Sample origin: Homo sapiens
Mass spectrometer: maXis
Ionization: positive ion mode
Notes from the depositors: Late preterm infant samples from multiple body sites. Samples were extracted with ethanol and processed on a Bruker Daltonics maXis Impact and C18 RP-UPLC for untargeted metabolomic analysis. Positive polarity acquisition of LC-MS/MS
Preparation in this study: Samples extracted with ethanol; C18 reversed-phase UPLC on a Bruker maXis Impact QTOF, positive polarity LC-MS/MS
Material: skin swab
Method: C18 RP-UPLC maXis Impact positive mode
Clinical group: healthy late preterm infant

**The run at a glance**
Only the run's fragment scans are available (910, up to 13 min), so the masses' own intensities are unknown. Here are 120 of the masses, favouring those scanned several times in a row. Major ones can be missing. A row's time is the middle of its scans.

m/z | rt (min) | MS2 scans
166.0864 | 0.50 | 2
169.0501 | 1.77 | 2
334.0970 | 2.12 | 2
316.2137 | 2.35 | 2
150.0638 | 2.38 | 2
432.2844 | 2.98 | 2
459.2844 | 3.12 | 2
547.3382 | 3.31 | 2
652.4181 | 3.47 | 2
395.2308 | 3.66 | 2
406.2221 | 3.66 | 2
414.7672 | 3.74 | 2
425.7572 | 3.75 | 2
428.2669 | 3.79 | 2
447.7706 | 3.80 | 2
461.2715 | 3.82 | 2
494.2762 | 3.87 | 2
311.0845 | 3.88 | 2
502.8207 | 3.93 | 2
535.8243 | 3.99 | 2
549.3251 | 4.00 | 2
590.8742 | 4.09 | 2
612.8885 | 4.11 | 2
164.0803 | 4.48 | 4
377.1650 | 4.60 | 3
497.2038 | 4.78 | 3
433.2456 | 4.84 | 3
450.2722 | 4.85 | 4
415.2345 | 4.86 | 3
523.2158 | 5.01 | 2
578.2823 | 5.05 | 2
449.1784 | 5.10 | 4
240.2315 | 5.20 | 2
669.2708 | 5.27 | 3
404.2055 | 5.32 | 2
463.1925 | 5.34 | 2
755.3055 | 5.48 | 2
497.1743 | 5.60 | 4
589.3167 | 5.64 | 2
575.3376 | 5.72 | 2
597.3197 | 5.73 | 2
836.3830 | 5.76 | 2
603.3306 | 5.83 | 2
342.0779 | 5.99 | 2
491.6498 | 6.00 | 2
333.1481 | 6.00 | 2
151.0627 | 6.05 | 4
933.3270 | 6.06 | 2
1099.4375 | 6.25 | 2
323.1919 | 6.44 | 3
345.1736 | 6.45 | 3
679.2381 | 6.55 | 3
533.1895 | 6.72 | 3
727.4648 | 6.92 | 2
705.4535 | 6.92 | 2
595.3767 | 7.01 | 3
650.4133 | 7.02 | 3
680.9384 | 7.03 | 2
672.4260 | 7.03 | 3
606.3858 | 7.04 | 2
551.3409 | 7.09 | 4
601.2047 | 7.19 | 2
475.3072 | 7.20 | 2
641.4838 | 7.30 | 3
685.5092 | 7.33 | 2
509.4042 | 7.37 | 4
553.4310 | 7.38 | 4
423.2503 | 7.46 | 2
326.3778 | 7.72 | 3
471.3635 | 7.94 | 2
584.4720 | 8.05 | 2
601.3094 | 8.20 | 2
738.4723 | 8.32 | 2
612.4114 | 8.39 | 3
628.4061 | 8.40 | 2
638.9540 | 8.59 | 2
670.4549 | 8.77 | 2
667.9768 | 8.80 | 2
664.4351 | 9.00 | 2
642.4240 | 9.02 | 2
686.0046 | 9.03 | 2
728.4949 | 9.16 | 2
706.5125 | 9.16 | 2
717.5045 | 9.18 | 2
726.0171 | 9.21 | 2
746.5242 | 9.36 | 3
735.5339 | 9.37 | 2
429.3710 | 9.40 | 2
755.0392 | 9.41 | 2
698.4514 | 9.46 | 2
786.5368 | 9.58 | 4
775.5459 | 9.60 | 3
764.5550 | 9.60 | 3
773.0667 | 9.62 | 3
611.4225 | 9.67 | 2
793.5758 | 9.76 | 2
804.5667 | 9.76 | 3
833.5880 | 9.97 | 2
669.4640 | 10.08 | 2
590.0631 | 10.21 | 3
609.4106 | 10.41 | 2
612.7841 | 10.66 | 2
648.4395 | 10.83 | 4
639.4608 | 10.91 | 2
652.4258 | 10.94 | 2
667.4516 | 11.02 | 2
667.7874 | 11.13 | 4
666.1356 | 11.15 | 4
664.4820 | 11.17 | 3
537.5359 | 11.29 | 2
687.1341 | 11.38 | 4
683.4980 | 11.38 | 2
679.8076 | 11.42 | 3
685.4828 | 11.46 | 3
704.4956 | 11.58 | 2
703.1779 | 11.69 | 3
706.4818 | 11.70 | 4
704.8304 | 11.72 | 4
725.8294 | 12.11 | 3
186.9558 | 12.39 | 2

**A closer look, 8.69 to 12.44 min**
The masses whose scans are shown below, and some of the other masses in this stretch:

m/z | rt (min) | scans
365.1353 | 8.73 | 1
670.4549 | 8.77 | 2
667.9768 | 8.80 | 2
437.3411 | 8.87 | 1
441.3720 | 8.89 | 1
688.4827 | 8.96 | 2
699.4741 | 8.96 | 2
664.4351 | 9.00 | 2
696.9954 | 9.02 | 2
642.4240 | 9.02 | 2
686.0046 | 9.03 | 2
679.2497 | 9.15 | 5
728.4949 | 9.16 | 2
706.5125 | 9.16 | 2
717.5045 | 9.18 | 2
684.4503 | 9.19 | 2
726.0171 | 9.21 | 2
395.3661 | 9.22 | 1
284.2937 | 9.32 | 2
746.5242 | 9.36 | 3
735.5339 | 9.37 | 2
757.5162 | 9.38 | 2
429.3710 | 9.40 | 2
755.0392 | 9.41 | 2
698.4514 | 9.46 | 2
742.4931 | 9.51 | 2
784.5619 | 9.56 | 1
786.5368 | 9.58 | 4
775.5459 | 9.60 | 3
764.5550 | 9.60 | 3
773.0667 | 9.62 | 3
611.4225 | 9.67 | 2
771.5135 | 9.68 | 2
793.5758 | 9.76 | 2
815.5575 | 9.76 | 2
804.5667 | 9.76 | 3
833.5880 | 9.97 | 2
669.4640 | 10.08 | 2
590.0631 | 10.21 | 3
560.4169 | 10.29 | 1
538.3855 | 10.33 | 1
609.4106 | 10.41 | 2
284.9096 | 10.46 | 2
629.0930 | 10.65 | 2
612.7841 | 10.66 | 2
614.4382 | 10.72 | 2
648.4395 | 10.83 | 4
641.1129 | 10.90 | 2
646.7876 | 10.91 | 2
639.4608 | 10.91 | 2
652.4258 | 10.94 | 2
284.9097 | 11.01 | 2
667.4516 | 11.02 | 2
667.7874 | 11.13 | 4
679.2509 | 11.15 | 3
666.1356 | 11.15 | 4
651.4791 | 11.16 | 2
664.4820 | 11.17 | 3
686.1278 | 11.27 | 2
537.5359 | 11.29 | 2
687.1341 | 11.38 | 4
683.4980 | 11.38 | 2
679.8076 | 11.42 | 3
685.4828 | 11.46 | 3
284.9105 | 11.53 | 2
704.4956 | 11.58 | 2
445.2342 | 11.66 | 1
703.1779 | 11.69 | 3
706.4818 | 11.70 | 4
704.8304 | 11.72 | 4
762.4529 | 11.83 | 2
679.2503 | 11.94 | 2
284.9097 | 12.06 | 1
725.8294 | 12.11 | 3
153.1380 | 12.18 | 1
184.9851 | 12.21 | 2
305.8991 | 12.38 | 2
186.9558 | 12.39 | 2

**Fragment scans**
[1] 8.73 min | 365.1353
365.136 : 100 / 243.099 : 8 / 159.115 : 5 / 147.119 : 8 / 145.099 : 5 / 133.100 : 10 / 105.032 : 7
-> Tentative composition C20H22NaO5+. A better scan would help confirm this. Estimated probability 0.81.
Assigned peaks: 365.136 C20H22NaO5+ (precursor); 243.099 C13H16NaO3+ (loss of C7H6O2); 147.119 C11H15+

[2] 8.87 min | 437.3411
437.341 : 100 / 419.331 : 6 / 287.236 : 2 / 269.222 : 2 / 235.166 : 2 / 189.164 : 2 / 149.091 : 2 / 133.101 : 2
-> The ion is C30H45O2+. A better scan would help confirm this. Estimated probability 0.97.
Assigned peaks: 437.341 C30H45O2+ (precursor); 419.331 C30H43O+ (loss of H2O); 287.236 C20H31O+ (loss of C10H14O); 189.164 C14H21+; 133.101 C10H13+
Possible structures for C30H44O2 [M+H]+ (probability): 10% CC1CCC2(C)CCC3(C)C(=CC(=O)C4C5(C)C=CC(=O)C(C)(C)C5CCC43C)C2C1C (in silico); 6% CC1(C)CCC2(C)CCC3(C)C(=CC(=O)C4C5(C)C=CC(=O)C(C)(C)C5CCC43C)C2C1 (in silico); 3% CC1(C)CCC2(C)CCC3(C)C(C(=O)C=C4C5(C)C=CC(=O)C(C)(C)C5CCC43C)C2C1; 81% not listed

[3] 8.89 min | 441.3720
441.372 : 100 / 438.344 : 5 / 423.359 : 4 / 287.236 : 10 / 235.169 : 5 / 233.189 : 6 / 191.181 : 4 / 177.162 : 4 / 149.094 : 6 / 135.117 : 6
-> [M+H]+ of C30H48O2, probably 11-oxo-alpha-amyrin, CC1CCC2(C)CCC3(C)C(=CC(=O)C4C5(C)CCC(O)C(C)(C)C5CCC43C)C2C1C. Estimated probability 0.71.
Assigned peaks: 441.372 C30H49O2+ (precursor); 423.359 C30H47O+ (loss of H2O); 287.236 C20H31O+ (loss of C10H18O); 235.169 C15H23O2+; 233.189 C16H25O+; 191.181 C14H23+; 135.117 C10H15+
Possible structures for C30H48O2 [M+H]+ (probability): 71% 11-oxo-alpha-amyrin, CC1CCC2(C)CCC3(C)C(=CC(=O)C4C5(C)CCC(O)C(C)(C)C5CCC43C)C2C1C; 16% 11-oxo-beta-amyrin, CC1(C)CCC2(C)CCC3(C)C(=CC(=O)C4C5(C)CCC(O)C(C)(C)C5CCC43C)C2C1; 13% not listed

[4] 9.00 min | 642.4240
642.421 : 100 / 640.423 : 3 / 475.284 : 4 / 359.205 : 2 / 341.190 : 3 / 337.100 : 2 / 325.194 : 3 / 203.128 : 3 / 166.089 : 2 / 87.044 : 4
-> Low-mass fragments fit 87.044 C4H7O2+.

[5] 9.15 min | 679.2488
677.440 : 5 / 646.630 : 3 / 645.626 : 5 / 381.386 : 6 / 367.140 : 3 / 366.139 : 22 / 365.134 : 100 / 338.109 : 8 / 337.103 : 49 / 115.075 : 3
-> Ranked ion formulas (unconfirmed): C29H43O18+, score 0.23; C33H40N2NaO12+, score 0.10.

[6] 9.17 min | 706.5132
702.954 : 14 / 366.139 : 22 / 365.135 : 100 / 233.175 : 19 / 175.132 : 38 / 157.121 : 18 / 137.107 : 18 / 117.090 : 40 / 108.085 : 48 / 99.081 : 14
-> Tentative composition C41H73NO6P+. This ion alone may not settle the call.

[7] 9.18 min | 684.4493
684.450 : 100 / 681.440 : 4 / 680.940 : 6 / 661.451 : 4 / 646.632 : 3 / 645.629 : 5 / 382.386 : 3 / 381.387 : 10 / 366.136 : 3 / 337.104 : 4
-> Unknown.

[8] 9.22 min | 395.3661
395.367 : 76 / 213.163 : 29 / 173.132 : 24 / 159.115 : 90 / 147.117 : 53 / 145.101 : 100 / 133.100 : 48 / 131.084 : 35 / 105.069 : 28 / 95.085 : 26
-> Tentative composition C29H47+. Estimated probability 0.88.
Assigned peaks: 395.367 C29H47+ (precursor); 213.163 C16H21+ (loss of C13H26); 173.132 C13H17+; 147.117 C11H15+; 145.101 C11H13+; 133.100 C10H13+; 131.084 C10H11+; 105.069 C8H9+; 95.085 C7H11+
Possible structures (probability): 19% Ikshusterol, CCC(CCC(C)C1CCC2C3C(O)C=C4CC(O)CCC4(C)C3CCC12C)C(C)C as [M+H-2H2O]+; 4% Stigmast-4-ene-3,6-diol, CCC(CCC(C)C1CCC2C3CC(O)C4=CC(O)CCC4(C)C3CCC12C)C(C)C as [M+H-2H2O]+; 4% CCC(CCC(C)C1CCC2C3C=CC4=CC=CCC4(C)C3CCC12C)C(C)C as [M+H]+; 73% not listed

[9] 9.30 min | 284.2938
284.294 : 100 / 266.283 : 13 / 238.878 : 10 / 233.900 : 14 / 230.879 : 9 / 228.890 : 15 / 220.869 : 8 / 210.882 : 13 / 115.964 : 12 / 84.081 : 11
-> Likely formula C18H37NO ([M+H]+, ion C18H38NO+).

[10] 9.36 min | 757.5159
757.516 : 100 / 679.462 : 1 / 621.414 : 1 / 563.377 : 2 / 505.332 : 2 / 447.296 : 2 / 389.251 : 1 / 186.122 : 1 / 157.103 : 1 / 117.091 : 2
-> Tentative composition C43H75NaO7P+. This ion alone may not settle the call. Estimated probability 0.62.
Assigned peaks: 757.516 C43H75NaO7P+ (precursor); 447.296 C25H45NaO3P+; 157.103 C12H13+; 117.091 C6H13O2+

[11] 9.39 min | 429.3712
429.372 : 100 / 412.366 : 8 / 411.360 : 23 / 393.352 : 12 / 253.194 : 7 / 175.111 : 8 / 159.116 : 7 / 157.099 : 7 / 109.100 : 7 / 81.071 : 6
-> Likely formula C29H48O2 ([M+H]+, ion C29H49O2+). Estimated probability 0.83.
Assigned peaks: 429.372 C29H49O2+ (precursor); 411.360 C29H47O+ (loss of H2O); 393.352 C29H45+ (loss of 2 H2O); 175.111 C12H15O+; 159.116 C12H15+; 109.100 C8H13+; 81.071 C6H9+
Possible structures for C29H48O2 [M+H]+ (probability): 23% CCC(CCC(C)C1CCC2C3C(=O)C=C4CC(O)CCC4(C)C3CCC12C)C(C)C; 10% 6alpha-hydroxystigmast-4-en-3-one, CCC(CCC(C)C1CCC2C3CC(O)C4=CC(=O)CCC4(C)C3CCC12C)C(C)C; 5% CCC(CCC(C)C1CCC2C3C(C=O)=C4CC(O)CCC4(C)C3CCC12C)C(C)C; 62% not listed

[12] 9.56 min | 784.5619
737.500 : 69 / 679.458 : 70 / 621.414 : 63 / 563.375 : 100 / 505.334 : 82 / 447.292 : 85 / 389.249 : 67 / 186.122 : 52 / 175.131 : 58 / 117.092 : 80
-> Tentative composition C44H83NO6PS+. A better scan would help confirm this. Estimated probability 0.54.
Assigned peaks: 175.131 C9H19O3+; 117.092 C6H13O2+

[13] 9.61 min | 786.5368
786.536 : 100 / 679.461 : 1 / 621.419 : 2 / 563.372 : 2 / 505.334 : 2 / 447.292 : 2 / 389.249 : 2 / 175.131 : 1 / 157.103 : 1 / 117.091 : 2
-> Tentative composition C44H78NNaO7P+. This ion alone may not settle the call. Estimated probability 0.73.
Assigned peaks: 786.536 C44H78NNaO7P+ (precursor); 175.131 C9H19O3+; 157.103 C12H13+; 117.091 C6H13O2+

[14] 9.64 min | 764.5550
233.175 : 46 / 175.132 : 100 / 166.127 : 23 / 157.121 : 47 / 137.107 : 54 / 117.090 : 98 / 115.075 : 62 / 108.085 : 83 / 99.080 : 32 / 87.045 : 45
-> A weak lead: PC O-36:6, C44H78NO7P, [M+H]+. A better scan would help confirm this. Estimated probability 0.68.
Assigned peaks: 233.175 C12H25O4+; 175.132 C9H19O3+; 157.121 C9H17O2+; 117.090 C6H13O2+; 115.075 C6H11O2+; 99.080 C6H11O+; 87.045 C4H7O2+

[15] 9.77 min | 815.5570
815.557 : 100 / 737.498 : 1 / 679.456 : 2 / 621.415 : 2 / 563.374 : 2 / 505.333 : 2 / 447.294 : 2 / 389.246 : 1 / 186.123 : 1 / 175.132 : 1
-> Tentative composition C46H81NaO8P+. This ion alone may not settle the call.

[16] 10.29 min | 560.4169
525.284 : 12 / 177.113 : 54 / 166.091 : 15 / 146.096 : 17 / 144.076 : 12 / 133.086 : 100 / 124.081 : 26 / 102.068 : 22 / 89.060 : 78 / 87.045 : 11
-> Low-mass fragments fit 89.060 C4H9O2+, 87.045 C4H7O2+.

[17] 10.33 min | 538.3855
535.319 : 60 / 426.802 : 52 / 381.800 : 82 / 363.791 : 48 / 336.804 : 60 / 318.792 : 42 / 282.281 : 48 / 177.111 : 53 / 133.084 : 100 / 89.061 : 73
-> Low-mass fragments fit 89.061 C4H9O2+.

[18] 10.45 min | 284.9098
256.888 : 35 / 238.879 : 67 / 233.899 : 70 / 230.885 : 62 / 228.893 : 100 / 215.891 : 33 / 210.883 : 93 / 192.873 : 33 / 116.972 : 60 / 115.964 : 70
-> Likely inorganic or metal-containing ion. Estimated probability 0.80.

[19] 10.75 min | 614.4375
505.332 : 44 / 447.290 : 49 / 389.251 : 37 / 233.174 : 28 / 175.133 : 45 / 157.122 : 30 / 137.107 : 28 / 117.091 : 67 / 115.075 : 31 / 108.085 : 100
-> No confident match or formula.

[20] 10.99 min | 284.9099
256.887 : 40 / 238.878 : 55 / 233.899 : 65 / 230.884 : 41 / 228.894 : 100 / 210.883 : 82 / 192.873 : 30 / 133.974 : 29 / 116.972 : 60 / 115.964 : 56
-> Likely inorganic or metal-containing ion. Estimated probability 0.80.

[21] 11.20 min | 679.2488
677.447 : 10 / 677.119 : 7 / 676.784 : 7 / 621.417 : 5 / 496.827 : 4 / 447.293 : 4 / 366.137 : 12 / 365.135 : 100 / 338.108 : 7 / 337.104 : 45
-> Ranked ion formulas (unconfirmed): C29H43O18+, score 0.17.

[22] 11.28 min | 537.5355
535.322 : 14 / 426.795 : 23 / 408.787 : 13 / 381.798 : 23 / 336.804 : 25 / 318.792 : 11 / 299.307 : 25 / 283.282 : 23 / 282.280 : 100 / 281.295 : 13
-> [M+H]+ of C34H68N2O2; a weak lead is N-[2-(hexadecanoylamino)ethyl]hexadecanamide, CCCCCCCCCCCCCCCC(=O)NCCNC(=O)CCCCCCCCCCCCCCC or something close to it. Estimated probability 0.65.
Assigned peaks: 299.307 C18H39N2O+; 282.280 C18H36NO+; 281.295 C18H37N2+

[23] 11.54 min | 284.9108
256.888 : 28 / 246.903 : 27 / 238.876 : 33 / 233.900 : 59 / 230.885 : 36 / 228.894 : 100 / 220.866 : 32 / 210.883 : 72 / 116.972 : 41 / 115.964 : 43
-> Likely inorganic or metal-containing ion. Estimated probability 0.80.

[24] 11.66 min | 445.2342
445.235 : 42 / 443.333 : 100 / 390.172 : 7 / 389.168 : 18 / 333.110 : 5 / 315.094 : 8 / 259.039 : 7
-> Tentative composition C20H39NaO7P+. This ion alone may not settle the call. Much of the strong signal is not assigned to this ion.

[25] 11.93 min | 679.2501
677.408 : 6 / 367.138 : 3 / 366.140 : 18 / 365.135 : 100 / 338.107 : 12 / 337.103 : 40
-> Ranked ion formulas (unconfirmed): C29H43O18+, score 0.08.

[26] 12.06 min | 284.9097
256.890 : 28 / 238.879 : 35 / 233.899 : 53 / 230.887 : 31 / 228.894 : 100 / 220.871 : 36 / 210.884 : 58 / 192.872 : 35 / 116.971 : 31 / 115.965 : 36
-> Likely inorganic or metal-containing ion. Estimated probability 0.80.

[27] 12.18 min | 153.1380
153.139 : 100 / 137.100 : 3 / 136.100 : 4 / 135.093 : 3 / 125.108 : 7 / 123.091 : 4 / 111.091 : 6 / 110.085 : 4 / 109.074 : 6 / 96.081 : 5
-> The ion is C9H17N2+. A better scan would help confirm this.

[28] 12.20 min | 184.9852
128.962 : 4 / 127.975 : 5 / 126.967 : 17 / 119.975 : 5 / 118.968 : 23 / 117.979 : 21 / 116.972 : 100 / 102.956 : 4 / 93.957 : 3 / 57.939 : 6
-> Likely inorganic or metal-containing ion. Estimated probability 0.80.

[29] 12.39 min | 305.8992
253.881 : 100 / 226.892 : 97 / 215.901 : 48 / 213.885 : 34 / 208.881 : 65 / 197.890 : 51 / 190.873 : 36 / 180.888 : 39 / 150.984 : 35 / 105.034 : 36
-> Likely inorganic or metal-containing ion. Estimated probability 0.80.

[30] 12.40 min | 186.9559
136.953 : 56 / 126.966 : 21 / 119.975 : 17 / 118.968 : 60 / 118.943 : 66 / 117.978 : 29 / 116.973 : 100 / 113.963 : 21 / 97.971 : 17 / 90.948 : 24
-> Likely inorganic or metal-containing ion. Estimated probability 0.80.

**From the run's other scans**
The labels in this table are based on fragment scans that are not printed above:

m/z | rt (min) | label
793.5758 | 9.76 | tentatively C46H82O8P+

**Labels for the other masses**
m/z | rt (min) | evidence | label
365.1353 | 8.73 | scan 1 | tentatively C20H22NaO5+
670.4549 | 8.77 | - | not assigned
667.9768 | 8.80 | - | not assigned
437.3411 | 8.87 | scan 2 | probably C30H45O2+
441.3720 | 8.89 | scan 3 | likely 11-oxo-alpha-amyrin, C30H48O2 [M+H]+
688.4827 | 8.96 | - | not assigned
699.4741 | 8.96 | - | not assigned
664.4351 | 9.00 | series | probably a PEG-type polymer or detergent, in a series with steps of C2H4O
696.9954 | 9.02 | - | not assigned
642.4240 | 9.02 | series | probably a PEG-type polymer or detergent, in a series with steps of C2H4O
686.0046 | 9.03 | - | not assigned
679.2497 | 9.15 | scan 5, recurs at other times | not assigned (perhaps background, or a peak's tail)
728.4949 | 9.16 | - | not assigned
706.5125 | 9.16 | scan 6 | tentatively C41H73NO6P+
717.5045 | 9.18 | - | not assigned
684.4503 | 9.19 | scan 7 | not assigned
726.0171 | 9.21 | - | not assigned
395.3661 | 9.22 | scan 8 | tentatively C29H47+
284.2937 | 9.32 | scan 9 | probably C18H37NO [M+H]+
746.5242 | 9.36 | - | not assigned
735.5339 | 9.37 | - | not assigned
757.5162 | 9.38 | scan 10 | tentatively C43H75NaO7P+
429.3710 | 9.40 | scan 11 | probably C29H48O2 [M+H]+
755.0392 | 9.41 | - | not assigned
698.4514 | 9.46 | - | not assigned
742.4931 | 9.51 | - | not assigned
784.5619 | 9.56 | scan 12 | tentatively C44H83NO6PS+
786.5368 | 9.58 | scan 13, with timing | probably [M+Na]+ of the molecule that gives 764.5550 (tentatively PC O-36:6)
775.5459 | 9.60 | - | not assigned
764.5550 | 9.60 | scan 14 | tentatively PC O-36:6, C44H78NO7P [M+H]+
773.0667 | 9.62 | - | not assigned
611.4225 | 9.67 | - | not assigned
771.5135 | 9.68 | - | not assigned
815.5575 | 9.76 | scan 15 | tentatively C46H81NaO8P+
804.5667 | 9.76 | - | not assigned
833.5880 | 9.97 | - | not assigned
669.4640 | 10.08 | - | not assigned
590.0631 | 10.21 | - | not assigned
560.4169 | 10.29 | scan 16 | not assigned
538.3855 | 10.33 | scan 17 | not assigned
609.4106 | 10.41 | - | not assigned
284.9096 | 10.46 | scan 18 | probably an inorganic or metal-containing ion
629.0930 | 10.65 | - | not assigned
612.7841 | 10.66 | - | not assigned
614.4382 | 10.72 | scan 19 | not assigned
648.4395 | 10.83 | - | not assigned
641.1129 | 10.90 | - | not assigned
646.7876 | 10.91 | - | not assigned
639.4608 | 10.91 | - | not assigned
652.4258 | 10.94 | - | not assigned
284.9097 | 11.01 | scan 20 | probably an inorganic or metal-containing ion
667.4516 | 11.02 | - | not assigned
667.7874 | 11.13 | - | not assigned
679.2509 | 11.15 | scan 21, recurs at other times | not assigned (perhaps background, or a peak's tail)
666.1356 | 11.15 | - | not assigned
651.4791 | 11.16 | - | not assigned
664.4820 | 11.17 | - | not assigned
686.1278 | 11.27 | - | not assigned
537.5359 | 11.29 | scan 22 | tentatively N-[2-(hexadecanoylamino)ethyl]hexadecanamide or an isomer, C34H68N2O2 [M+H]+, usually a lab contaminant
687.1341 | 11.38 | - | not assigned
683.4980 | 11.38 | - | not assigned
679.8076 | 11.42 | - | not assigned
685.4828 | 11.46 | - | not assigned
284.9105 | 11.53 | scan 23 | probably an inorganic or metal-containing ion
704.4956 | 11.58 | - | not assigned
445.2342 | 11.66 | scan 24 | tentatively C20H39NaO7P+ (the spectrum may be mixed)
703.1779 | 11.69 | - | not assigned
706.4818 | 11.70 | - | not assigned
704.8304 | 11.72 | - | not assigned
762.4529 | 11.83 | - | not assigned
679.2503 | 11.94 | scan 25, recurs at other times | not assigned (perhaps background, or a peak's tail)
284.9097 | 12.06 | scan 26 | probably an inorganic or metal-containing ion
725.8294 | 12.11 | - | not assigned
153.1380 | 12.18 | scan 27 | probably C9H17N2+
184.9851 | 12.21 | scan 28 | probably an inorganic or metal-containing ion
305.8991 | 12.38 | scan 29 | probably an inorganic or metal-containing ion
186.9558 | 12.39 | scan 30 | probably an inorganic or metal-containing ion

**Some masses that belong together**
- At 9.60 min, 2 masses probably come from one molecule, tentatively PC O-36:6 (C44H78NO7P): 764.5550 [M+H]+ and 786.5368 [M+Na]+.